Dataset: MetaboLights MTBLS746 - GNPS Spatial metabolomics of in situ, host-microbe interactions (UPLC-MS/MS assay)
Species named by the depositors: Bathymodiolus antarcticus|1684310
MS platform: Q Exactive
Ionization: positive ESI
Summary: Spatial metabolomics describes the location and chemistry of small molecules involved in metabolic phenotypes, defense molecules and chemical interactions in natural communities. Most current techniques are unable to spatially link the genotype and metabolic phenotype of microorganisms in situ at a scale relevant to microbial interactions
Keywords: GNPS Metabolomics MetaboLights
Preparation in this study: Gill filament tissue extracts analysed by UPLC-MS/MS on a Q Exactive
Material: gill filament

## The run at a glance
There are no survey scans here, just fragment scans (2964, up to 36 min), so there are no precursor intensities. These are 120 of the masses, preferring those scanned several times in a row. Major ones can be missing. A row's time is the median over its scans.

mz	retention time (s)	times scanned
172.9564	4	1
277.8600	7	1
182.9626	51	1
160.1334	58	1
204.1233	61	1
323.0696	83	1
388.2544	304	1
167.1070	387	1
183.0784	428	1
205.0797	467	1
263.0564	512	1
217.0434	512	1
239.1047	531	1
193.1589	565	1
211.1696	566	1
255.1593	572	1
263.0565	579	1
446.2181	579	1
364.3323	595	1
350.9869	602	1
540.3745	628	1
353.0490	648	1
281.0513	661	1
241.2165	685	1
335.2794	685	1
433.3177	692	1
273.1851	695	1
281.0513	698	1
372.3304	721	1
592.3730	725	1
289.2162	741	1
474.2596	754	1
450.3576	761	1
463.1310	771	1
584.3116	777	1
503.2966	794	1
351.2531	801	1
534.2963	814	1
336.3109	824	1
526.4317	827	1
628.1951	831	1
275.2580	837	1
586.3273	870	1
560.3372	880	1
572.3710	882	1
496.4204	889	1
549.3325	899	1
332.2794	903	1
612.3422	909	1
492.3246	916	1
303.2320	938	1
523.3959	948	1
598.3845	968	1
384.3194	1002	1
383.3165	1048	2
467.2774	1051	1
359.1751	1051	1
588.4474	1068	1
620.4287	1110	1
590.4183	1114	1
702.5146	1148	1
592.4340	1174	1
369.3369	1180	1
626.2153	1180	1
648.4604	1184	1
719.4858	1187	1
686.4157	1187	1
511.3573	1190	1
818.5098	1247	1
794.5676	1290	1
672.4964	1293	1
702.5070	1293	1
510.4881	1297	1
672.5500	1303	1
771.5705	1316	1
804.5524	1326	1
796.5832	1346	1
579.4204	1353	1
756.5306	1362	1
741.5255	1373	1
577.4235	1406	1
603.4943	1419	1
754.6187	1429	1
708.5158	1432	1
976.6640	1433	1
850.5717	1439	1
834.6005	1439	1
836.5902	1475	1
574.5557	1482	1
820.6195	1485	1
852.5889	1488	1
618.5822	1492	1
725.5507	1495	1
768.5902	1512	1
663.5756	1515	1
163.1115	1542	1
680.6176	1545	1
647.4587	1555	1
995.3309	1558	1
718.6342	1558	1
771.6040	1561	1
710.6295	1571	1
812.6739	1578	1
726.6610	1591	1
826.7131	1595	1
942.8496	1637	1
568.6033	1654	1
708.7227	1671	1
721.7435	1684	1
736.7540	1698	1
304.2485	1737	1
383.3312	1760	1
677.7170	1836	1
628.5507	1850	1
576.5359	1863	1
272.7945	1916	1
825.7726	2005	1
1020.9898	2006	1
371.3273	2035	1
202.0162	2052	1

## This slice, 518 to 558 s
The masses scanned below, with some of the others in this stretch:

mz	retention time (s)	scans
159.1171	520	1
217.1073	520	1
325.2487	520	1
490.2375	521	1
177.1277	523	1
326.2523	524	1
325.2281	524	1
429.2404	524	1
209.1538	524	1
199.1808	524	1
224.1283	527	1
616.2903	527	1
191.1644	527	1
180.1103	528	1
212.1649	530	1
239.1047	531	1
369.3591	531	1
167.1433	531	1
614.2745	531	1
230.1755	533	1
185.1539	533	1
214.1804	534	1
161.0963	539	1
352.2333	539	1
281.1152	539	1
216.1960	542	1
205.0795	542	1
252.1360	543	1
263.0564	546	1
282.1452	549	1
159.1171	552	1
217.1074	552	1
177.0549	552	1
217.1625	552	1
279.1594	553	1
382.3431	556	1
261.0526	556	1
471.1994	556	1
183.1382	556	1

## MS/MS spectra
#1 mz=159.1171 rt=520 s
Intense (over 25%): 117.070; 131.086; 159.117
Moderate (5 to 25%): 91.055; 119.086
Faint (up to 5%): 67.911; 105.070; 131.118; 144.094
The ion is C12H15+.
Assigned peaks: m/z 91.055 C7H7+ (loss of C5H8) | m/z 105.070 C8H9+ (loss of C4H6) | m/z 117.070 C9H9+ (loss of C3H6) | m/z 119.086 C9H11+ (loss of C3H4) | m/z 131.086 C10H11+ (loss of C2H4) | m/z 159.117 precursor

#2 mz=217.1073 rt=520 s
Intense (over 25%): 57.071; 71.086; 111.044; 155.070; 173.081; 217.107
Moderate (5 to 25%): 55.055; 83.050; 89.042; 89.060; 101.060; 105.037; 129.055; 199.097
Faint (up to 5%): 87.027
Best ion formula, uncertain: C10H17O5+.
Assigned peaks: m/z 55.055 C4H7+ (loss of C6H10O5) | m/z 57.071 C4H9+ (loss of C6H8O5) | m/z 71.086 C5H11+ (loss of C5H6O5) | m/z 83.050 C5H7O+ (loss of C5H10O4) | m/z 89.060 C4H9O2+ (loss of C6H8O3) | m/z 101.060 C5H9O2+ (loss of C5H8O3) | m/z 111.044 C6H7O2+ (loss of C4H10O3) | m/z 129.055 C6H9O3+ (loss of C4H8O2) | m/z 155.070 C8H11O3+ (loss of C2H6O2) | m/z 173.081 C8H13O4+ (loss of C2H4O) | m/z 199.097 C10H15O4+ (loss of H2O) | m/z 217.107 precursor

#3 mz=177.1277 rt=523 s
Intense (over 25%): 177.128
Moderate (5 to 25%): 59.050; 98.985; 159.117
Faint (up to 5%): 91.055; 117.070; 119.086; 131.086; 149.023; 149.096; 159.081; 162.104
The ion is C12H17O+.
Assigned peaks: m/z 59.050 C3H7O+ (loss of C9H10) | m/z 91.055 C7H7+ (loss of C5H10O) | m/z 117.070 C9H9+ (loss of C3H8O) | m/z 119.086 C9H11+ (loss of C3H6O) | m/z 131.086 C10H11+ (loss of C2H6O) | m/z 149.096 C10H13O+ (loss of C2H4) | m/z 159.117 C12H15+ (loss of H2O) | m/z 177.128 precursor

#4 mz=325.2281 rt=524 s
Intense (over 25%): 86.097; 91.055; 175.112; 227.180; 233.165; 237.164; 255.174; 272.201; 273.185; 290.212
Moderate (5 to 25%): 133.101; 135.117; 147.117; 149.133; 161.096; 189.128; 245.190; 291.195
The ion is C21H29N2O+.
Assigned peaks: m/z 86.097 C5H12N+ | m/z 91.055 C7H7+ | m/z 133.101 C10H13+ (loss of C11H16N2O) | m/z 135.117 C10H15+ (loss of C11H14N2O) | m/z 147.117 C11H15+ (loss of C10H14N2O) | m/z 149.133 C11H17+ (loss of C10H12N2O) | m/z 161.096 C11H13O+ (loss of C10H16N2) | m/z 175.112 C12H15O+ (loss of C9H14N2) | m/z 189.128 C13H17O+ (loss of C8H12N2) | m/z 227.180 C17H23+ (loss of C4H6N2O) | m/z 233.165 C14H21N2O+ (loss of C7H8) | m/z 237.164 C18H21+ (loss of C3H8N2O) | m/z 245.190 C17H25O+ (loss of C4H4N2) | m/z 255.174 C18H23O+ (loss of C3H6N2) | m/z 272.201 C18H26NO+ (loss of C3H3N)

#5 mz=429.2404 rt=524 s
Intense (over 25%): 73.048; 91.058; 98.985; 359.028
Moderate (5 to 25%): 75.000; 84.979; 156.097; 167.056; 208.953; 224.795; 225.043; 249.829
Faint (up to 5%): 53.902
Reads as siloxane background ion.

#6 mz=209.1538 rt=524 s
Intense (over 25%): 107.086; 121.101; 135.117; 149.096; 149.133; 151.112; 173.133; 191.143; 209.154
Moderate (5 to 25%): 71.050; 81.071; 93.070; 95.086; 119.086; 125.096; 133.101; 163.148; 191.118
The ion is C13H21O2+.
Assigned peaks: m/z 71.050 C4H7O+ (loss of C9H14O) | m/z 81.071 C6H9+ (loss of C7H12O2) | m/z 93.070 C7H9+ (loss of C6H12O2) | m/z 95.086 C7H11+ (loss of C6H10O2) | m/z 107.086 C8H11+ (loss of C5H10O2) | m/z 119.086 C9H11+ (loss of C4H10O2) | m/z 121.101 C9H13+ (loss of C4H8O2) | m/z 125.096 C8H13O+ (loss of C5H8O) | m/z 133.101 C10H13+ (loss of C3H8O2) | m/z 135.117 C10H15+ (loss of C3H6O2) | m/z 149.096 C10H13O+ (loss of C3H8O) | m/z 149.133 C11H17+ (loss of C2H4O2) | m/z 151.112 C10H15O+ (loss of C3H6O) | m/z 163.148 C12H19+ (loss of CH2O2) | m/z 173.133 C13H17+ (loss of 2 H2O) | m/z 191.143 C13H19O+ (loss of H2O) | m/z 209.154 precursor

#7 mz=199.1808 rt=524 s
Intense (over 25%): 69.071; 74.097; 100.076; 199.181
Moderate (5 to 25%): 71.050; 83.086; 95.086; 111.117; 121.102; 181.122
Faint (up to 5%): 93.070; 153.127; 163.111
Likely formula C11H22N2O ([M+H]+, ion C11H23N2O+). Class: Organic carbonic acids and derivatives.
Structure candidates for C11H22N2O [M+H]+, most likely first: 3-cyclohexyl-1,1-diethylurea, CCN(CC)C(=O)NC1CCCCC1 (0.17) | something else (0.83)
Assigned peaks: m/z 69.071 C5H9+ (loss of C6H14N2O) | m/z 71.050 C4H7O+ (loss of C7H16N2) | m/z 74.097 C4H12N+ (loss of C7H11NO) | m/z 83.086 C6H11+ (loss of C5H12N2O) | m/z 93.070 C7H9+ | m/z 95.086 C7H11+ (loss of C4H12N2O) | m/z 100.076 C5H10NO+ (loss of C6H13N) | m/z 111.117 C8H15+ (loss of C3H8N2O) | m/z 121.102 C9H13+ | m/z 153.127 C10H17O+ (loss of CH6N2) | m/z 199.181 precursor

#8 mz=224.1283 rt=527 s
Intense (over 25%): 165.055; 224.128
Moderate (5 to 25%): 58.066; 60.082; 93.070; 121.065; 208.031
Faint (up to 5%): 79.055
The ion is C12H18NO3+.
Assigned peaks: m/z 58.066 C3H8N+ (loss of C9H10O3) | m/z 60.082 C3H10N+ (loss of C9H8O3) | m/z 79.055 C6H7+ (loss of C6H11NO3) | m/z 93.070 C7H9+ (loss of C5H9NO3) | m/z 121.065 C8H9O+ (loss of C4H9NO2) | m/z 165.055 C9H9O3+ (loss of C3H9N) | m/z 224.128 precursor

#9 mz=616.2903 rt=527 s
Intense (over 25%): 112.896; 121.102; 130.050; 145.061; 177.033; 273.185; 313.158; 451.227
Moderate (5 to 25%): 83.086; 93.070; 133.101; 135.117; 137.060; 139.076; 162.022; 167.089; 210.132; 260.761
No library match. No formula scored well. Low-mass fragments fit 145.061 C5H9N2O3+, 135.117 C10H15+, 133.101 C10H13+, 130.050 C5H8NO3+, 121.102 C9H13+, 93.070 C7H9+, 83.086 C6H11+.

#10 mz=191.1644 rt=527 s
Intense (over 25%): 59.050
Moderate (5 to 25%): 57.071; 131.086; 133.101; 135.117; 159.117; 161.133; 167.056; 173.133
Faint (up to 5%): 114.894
Likely formula C10H22O3 ([M+H]+, ion C10H23O3+).
Structure candidates for C10H22O3 [M+H]+, most likely first: 1-(1-butoxypropan-2-yloxy)propan-2-ol, CCCCOCC(C)OCC(C)O (0.09) | 1-(1-butoxypropoxy)propan-2-ol, CCCCOC(CC)OCC(C)O (0.06) | 3-(3-butoxypropoxy)propan-1-ol, CCCCOCCCOCCCO (in silico) (0.03) | something else (0.82)
Assigned peaks: m/z 57.071 C4H9+ (loss of C6H14O3) | m/z 59.050 C3H7O+ (loss of C7H16O2)

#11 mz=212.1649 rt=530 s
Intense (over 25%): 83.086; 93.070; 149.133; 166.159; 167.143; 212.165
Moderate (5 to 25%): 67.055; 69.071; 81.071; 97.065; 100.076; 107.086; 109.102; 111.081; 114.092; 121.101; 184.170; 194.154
The ion is C12H22NO2+.
Assigned peaks: m/z 67.055 C5H7+ (loss of C7H15NO2) | m/z 69.071 C5H9+ (loss of C7H13NO2) | m/z 81.071 C6H9+ (loss of C6H13NO2) | m/z 83.086 C6H11+ (loss of C6H11NO2) | m/z 93.070 C7H9+ (loss of C5H13NO2) | m/z 97.065 C6H9O+ (loss of C6H13NO) | m/z 100.076 C5H10NO+ (loss of C7H12O) | m/z 107.086 C8H11+ (loss of C4H11NO2) | m/z 109.102 C8H13+ (loss of C4H9NO2) | m/z 111.081 C7H11O+ (loss of C5H11NO) | m/z 114.092 C6H12NO+ (loss of C6H10O) | m/z 121.101 C9H13+ (loss of C3H9NO2) | m/z 149.133 C11H17+ (loss of CH5NO2) | m/z 166.159 C11H20N+ (loss of CH2O2) | m/z 167.143 C11H19O+ (loss of CH3NO) | m/z 184.170 C11H22NO+ (loss of CO) | m/z 194.154 C12H20NO+ (loss of H2O) | m/z 212.165 precursor

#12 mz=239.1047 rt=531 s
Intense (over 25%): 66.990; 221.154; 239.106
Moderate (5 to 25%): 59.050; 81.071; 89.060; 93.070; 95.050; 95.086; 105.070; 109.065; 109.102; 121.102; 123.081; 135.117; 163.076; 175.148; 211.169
Best ion formula, uncertain: C11H20KO3+. Another ion of the same compound would help confirm this.
Assigned peaks: m/z 59.050 C3H7O+ (loss of C8H13KO2) | m/z 81.071 C6H9+ (loss of C5H11KO3) | m/z 93.070 C7H9+ | m/z 95.050 C6H7O+ | m/z 95.086 C7H11+ (loss of C4H9KO3) | m/z 105.070 C8H9+ | m/z 109.065 C7H9O+ | m/z 109.102 C8H13+ (loss of C3H7KO3) | m/z 121.102 C9H13+ | m/z 123.081 C8H11O+ | m/z 135.117 C10H15+ | m/z 239.106 precursor

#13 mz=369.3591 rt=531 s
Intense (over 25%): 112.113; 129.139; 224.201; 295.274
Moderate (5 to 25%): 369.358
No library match. No formula scored well. Low-mass fragments fit 129.139 C7H17N2+, 112.113 C7H14N+.

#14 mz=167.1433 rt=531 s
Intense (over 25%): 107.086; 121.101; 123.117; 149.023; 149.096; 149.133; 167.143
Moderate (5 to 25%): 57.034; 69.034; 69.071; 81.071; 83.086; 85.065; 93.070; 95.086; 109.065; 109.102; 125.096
The ion is C11H19O+. Possibly formed in the source.
Assigned peaks: m/z 57.034 C3H5O+ (loss of C8H14) | m/z 69.034 C4H5O+ (loss of C7H14) | m/z 69.071 C5H9+ (loss of C6H10O) | m/z 81.071 C6H9+ (loss of C5H10O) | m/z 83.086 C6H11+ (loss of C5H8O) | m/z 85.065 C5H9O+ (loss of C6H10) | m/z 93.070 C7H9+ (loss of C4H10O) | m/z 95.086 C7H11+ (loss of C4H8O) | m/z 107.086 C8H11+ (loss of C3H8O) | m/z 109.065 C7H9O+ (loss of C4H10) | m/z 109.102 C8H13+ (loss of C3H6O) | m/z 121.101 C9H13+ (loss of C2H6O) | m/z 123.117 C9H15+ (loss of C2H4O) | m/z 125.096 C8H13O+ (loss of C3H6) | m/z 149.133 C11H17+ (loss of H2O) | m/z 167.143 precursor

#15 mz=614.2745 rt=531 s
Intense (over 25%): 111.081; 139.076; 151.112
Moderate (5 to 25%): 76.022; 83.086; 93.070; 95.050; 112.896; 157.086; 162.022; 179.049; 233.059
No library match. No formula scored well. Low-mass fragments fit 157.086 C8H13O3+, 151.112 C10H15O+, 111.081 C7H11O+, 95.050 C6H7O+, 93.070 C7H9+, 83.086 C6H11+.

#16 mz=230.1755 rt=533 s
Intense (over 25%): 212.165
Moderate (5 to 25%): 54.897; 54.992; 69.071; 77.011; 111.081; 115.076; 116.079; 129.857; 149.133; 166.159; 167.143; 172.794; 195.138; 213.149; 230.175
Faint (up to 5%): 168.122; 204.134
Likely formula C12H23NO3 ([M+H]+, ion C12H24NO3+).
Assigned peaks: m/z 69.071 C5H9+ (loss of C7H15NO3) | m/z 111.081 C7H11O+ (loss of C5H13NO2) | m/z 115.076 C6H11O2+ (loss of C6H13NO) | m/z 149.133 C11H17+ | m/z 166.159 C11H20N+ (loss of CH2O2 + H2O) | m/z 167.143 C11H19O+ (loss of CH5NO2) | m/z 195.138 C12H19O2+ (loss of H2O + NH3) | m/z 212.165 C12H22NO2+ (loss of H2O) | m/z 213.149 C12H21O3+ (loss of NH3) | m/z 230.175 precursor

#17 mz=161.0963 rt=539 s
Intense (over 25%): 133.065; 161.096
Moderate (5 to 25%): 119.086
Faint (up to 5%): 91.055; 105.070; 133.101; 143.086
The ion is C11H13O+.
Assigned peaks: m/z 91.055 C7H7+ (loss of C4H6O) | m/z 105.070 C8H9+ (loss of C3H4O) | m/z 119.086 C9H11+ (loss of C2H2O) | m/z 133.065 C9H9O+ (loss of C2H4) | m/z 133.101 C10H13+ (loss of CO) | m/z 143.086 C11H11+ (loss of H2O) | m/z 161.096 precursor

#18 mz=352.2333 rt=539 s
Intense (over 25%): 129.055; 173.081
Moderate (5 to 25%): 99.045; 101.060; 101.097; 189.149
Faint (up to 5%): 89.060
Likely formula C16H30O7 ([M+NH4]+, ion C16H34NO7+).
Structure candidates for C16H30O7 [M+NH4]+, most likely first: CCCCOCCOCCOCCOC(=O)CCCC(=O)OC (in silico) (0.18) | something else (0.82)
Assigned peaks: m/z 89.060 C4H9O2+ | m/z 99.045 C5H7O2+ | m/z 101.060 C5H9O2+ | m/z 101.097 C6H13O+ | m/z 129.055 C6H9O3+ | m/z 173.081 C8H13O4+ | m/z 189.149 C10H21O3+ (loss of C6H13NO4)

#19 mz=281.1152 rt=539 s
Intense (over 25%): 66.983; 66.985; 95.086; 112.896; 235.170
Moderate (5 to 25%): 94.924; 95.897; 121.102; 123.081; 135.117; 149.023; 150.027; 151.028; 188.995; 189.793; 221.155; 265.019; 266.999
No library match. No formula scored well. Low-mass fragments fit 149.023 C8H5O3+, 135.117 C10H15+, 123.081 C8H11O+, 121.102 C9H13+, 95.086 C7H11+. Commonly read as 149.023 (phthalate), though other structures fit.

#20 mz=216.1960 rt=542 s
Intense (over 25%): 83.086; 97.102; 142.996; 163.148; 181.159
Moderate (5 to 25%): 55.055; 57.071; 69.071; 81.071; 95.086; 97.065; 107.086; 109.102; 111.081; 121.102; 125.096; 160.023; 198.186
The ion is C12H26NO2+.
Assigned peaks: m/z 55.055 C4H7+ (loss of C8H19NO2) | m/z 57.071 C4H9+ (loss of C8H17NO2) | m/z 69.071 C5H9+ (loss of C7H17NO2) | m/z 81.071 C6H9+ | m/z 83.086 C6H11+ (loss of C6H15NO2) | m/z 95.086 C7H11+ | m/z 97.065 C6H9O+ | m/z 97.102 C7H13+ (loss of C5H13NO2) | m/z 107.086 C8H11+ | m/z 109.102 C8H13+ | m/z 111.081 C7H11O+ | m/z 121.102 C9H13+ | m/z 163.148 C12H19+ (loss of 2 H2O + NH3) | m/z 181.159 C12H21O+ (loss of H2O + NH3) | m/z 198.186 C12H24NO+ (loss of H2O)

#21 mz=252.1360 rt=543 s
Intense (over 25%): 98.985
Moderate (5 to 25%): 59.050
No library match. Ranked ion formulas (unconfirmed): C10H23NO4P+ 0.24.

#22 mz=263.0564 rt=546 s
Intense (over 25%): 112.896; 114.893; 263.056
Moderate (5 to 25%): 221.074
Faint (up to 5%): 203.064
Reads as inorganic or metal-containing ion.

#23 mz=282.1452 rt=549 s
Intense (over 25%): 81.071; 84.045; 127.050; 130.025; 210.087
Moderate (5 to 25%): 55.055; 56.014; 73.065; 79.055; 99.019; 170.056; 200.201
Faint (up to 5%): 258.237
Best ion formula, uncertain: C13H20N3O4+.
Assigned peaks: m/z 55.055 C4H7+ | m/z 56.014 C2H2NO+ | m/z 73.065 C4H9O+ | m/z 79.055 C6H7+ | m/z 81.071 C6H9+ | m/z 84.045 C4H6NO+ (loss of C9H14N2O3) | m/z 99.019 C3H3N2O2+ (loss of C10H17NO2) | m/z 127.050 C5H7N2O2+ (loss of C8H13NO2) | m/z 130.025 C3H4N3O3+ (loss of C10H16O) | m/z 170.056 C6H8N3O3+ (loss of C7H12O) | m/z 210.087 C9H12N3O3+ (loss of C4H8O)

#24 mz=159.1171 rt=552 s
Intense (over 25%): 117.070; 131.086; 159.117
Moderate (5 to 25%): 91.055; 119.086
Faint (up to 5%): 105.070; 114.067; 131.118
The ion is C12H15+.
Assigned peaks: m/z 91.055 C7H7+ (loss of C5H8) | m/z 105.070 C8H9+ (loss of C4H6) | m/z 117.070 C9H9+ (loss of C3H6) | m/z 119.086 C9H11+ (loss of C3H4) | m/z 131.086 C10H11+ (loss of C2H4) | m/z 159.117 precursor

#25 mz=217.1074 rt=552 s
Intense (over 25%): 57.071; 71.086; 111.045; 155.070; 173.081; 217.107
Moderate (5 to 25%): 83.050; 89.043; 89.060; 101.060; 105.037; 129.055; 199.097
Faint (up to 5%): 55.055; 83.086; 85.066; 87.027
Likely formula C10H16O5 ([M+H]+, ion C10H17O5+).
Assigned peaks: m/z 55.055 C4H7+ (loss of C6H10O5) | m/z 57.071 C4H9+ (loss of C6H8O5) | m/z 71.086 C5H11+ (loss of C5H6O5) | m/z 83.050 C5H7O+ (loss of C5H10O4) | m/z 83.086 C6H11+ (loss of C4H6O5) | m/z 85.066 C5H9O+ (loss of C5H8O4) | m/z 89.060 C4H9O2+ (loss of C6H8O3) | m/z 101.060 C5H9O2+ (loss of C5H8O3) | m/z 111.045 C6H7O2+ (loss of C4H10O3) | m/z 129.055 C6H9O3+ (loss of C4H8O2) | m/z 155.070 C8H11O3+ (loss of C2H6O2) | m/z 173.081 C8H13O4+ (loss of C2H4O) | m/z 199.097 C10H15O4+ (loss of H2O) | m/z 217.107 precursor

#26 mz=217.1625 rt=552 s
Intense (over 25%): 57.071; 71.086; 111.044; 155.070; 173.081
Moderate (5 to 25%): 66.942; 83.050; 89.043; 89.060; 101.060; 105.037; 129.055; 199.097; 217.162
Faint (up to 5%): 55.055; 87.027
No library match. No formula scored well. Low-mass fragments fit 71.086 C5H11+.

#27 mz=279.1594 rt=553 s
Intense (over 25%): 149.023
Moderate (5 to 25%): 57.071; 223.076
Tentatively MEHP, CCCCC(CC)COC(=O)c1ccccc1C(=O)O or a related isomer (C16H22O4, [M+H]+).
Structure candidates for C16H22O4 [M+H]+, most likely first: MEHP, CCCCC(CC)COC(=O)c1ccccc1C(=O)O (0.32) | Octyl hydrogen phthalate, CCCCCCCCOC(=O)c1ccccc1C(=O)O (0.04) | something else (0.64)
Assigned peaks: m/z 57.071 C4H9+ | m/z 149.023 C8H5O3+ (loss of C8H18O)

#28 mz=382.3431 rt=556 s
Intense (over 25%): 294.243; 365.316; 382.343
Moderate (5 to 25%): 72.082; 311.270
Likely formula C22H43N3O2 ([M+H]+, ion C22H44N3O2+).
Assigned peaks: m/z 72.082 C4H10N+ | m/z 294.243 C18H32NO2+ (loss of C4H12N2) | m/z 311.270 C18H35N2O2+ (loss of C4H9N) | m/z 365.316 C22H41N2O2+ (loss of NH3) | m/z 382.343 precursor

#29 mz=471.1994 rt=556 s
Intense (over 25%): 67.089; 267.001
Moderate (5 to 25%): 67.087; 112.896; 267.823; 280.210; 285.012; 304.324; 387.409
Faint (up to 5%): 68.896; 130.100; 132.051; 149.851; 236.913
The ion is C21H36KO9+. Another ion of the same compound would help confirm this. Some main peaks are unassigned, so the spectrum may be mixed.

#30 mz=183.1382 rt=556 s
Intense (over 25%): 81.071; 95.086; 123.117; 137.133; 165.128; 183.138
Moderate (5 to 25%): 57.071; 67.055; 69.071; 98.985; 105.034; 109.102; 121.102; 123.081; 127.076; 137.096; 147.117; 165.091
Likely formula C11H18O2 ([M+H]+, ion C11H19O2+).
Assigned peaks: m/z 57.071 C4H9+ (loss of C7H10O2) | m/z 67.055 C5H7+ (loss of C6H12O2) | m/z 69.071 C5H9+ (loss of C6H10O2) | m/z 81.071 C6H9+ (loss of C5H10O2) | m/z 95.086 C7H11+ (loss of C4H8O2) | m/z 109.102 C8H13+ (loss of C3H6O2) | m/z 121.102 C9H13+ (loss of C2H6O2) | m/z 123.081 C8H11O+ (loss of C3H8O) | m/z 123.117 C9H15+ (loss of C2H4O2) | m/z 127.076 C7H11O2+ (loss of C4H8) | m/z 137.096 C9H13O+ (loss of C2H6O) | m/z 137.133 C10H17+ (loss of CH2O2) | m/z 147.117 C11H15+ (loss of 2 H2O) | m/z 165.128 C11H17O+ (loss of H2O) | m/z 183.138 precursor

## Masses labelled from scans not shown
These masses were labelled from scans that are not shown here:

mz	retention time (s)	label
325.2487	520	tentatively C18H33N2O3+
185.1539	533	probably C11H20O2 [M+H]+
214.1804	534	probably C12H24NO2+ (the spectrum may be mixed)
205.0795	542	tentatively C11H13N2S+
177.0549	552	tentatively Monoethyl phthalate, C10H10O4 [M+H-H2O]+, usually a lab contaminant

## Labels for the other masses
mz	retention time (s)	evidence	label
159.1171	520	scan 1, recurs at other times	C12H15+ (perhaps background, or a peak's tail)
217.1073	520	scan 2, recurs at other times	tentatively C10H17O5+ (perhaps background, or a peak's tail)
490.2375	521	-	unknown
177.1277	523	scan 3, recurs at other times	C12H17O+ (perhaps background, or a peak's tail)
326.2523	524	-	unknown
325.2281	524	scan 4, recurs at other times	C21H29N2O+ (perhaps background, or a peak's tail)
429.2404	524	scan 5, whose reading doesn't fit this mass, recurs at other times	unknown (perhaps background, or a peak's tail)
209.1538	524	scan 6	C13H21O2+
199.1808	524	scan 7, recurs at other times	probably C11H22N2O [M+H]+ (perhaps background, or a peak's tail)
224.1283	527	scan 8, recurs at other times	C12H18NO3+ (perhaps background, or a peak's tail)
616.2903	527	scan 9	unknown
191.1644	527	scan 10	probably C10H22O3 [M+H]+
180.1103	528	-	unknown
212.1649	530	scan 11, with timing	probably [M+H-H2O]+ of the molecule that gives 230.1755 (C12H23NO3)
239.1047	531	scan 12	tentatively C11H20KO3+
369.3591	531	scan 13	unknown
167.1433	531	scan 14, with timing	probably [M+H-H2O]+ of the molecule that gives 185.1539 (C11H20O2)
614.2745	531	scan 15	unknown
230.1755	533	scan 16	probably C12H23NO3 [M+H]+
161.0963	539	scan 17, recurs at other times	C11H13O+ (perhaps background, or a peak's tail)
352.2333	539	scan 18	probably C16H30O7 [M+NH4]+
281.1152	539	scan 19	unknown
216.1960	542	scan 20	C12H26NO2+
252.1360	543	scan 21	unknown
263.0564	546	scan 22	probably an inorganic or metal-containing ion
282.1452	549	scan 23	tentatively C13H20N3O4+
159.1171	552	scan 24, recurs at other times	C12H15+ (perhaps background, or a peak's tail)
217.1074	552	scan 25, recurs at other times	probably C10H16O5 [M+H]+ (perhaps background, or a peak's tail)
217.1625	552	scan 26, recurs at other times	unknown (perhaps background, or a peak's tail)
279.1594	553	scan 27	tentatively MEHP or an isomer, C16H22O4 [M+H]+, usually a lab contaminant
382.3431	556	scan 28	probably C22H43N3O2 [M+H]+
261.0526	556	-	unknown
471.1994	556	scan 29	probably C21H36KO9+ (the spectrum may be mixed)
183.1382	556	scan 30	probably C11H18O2 [M+H]+

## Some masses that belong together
- At 533 s, 2 masses probably come from one molecule, C12H23NO3: 230.1755 [M+H]+ and 212.1649 [M+H-H2O]+.
- At 533 s, 2 masses probably come from one molecule, C11H20O2: 185.1539 [M+H]+ and 167.1433 [M+H-H2O]+.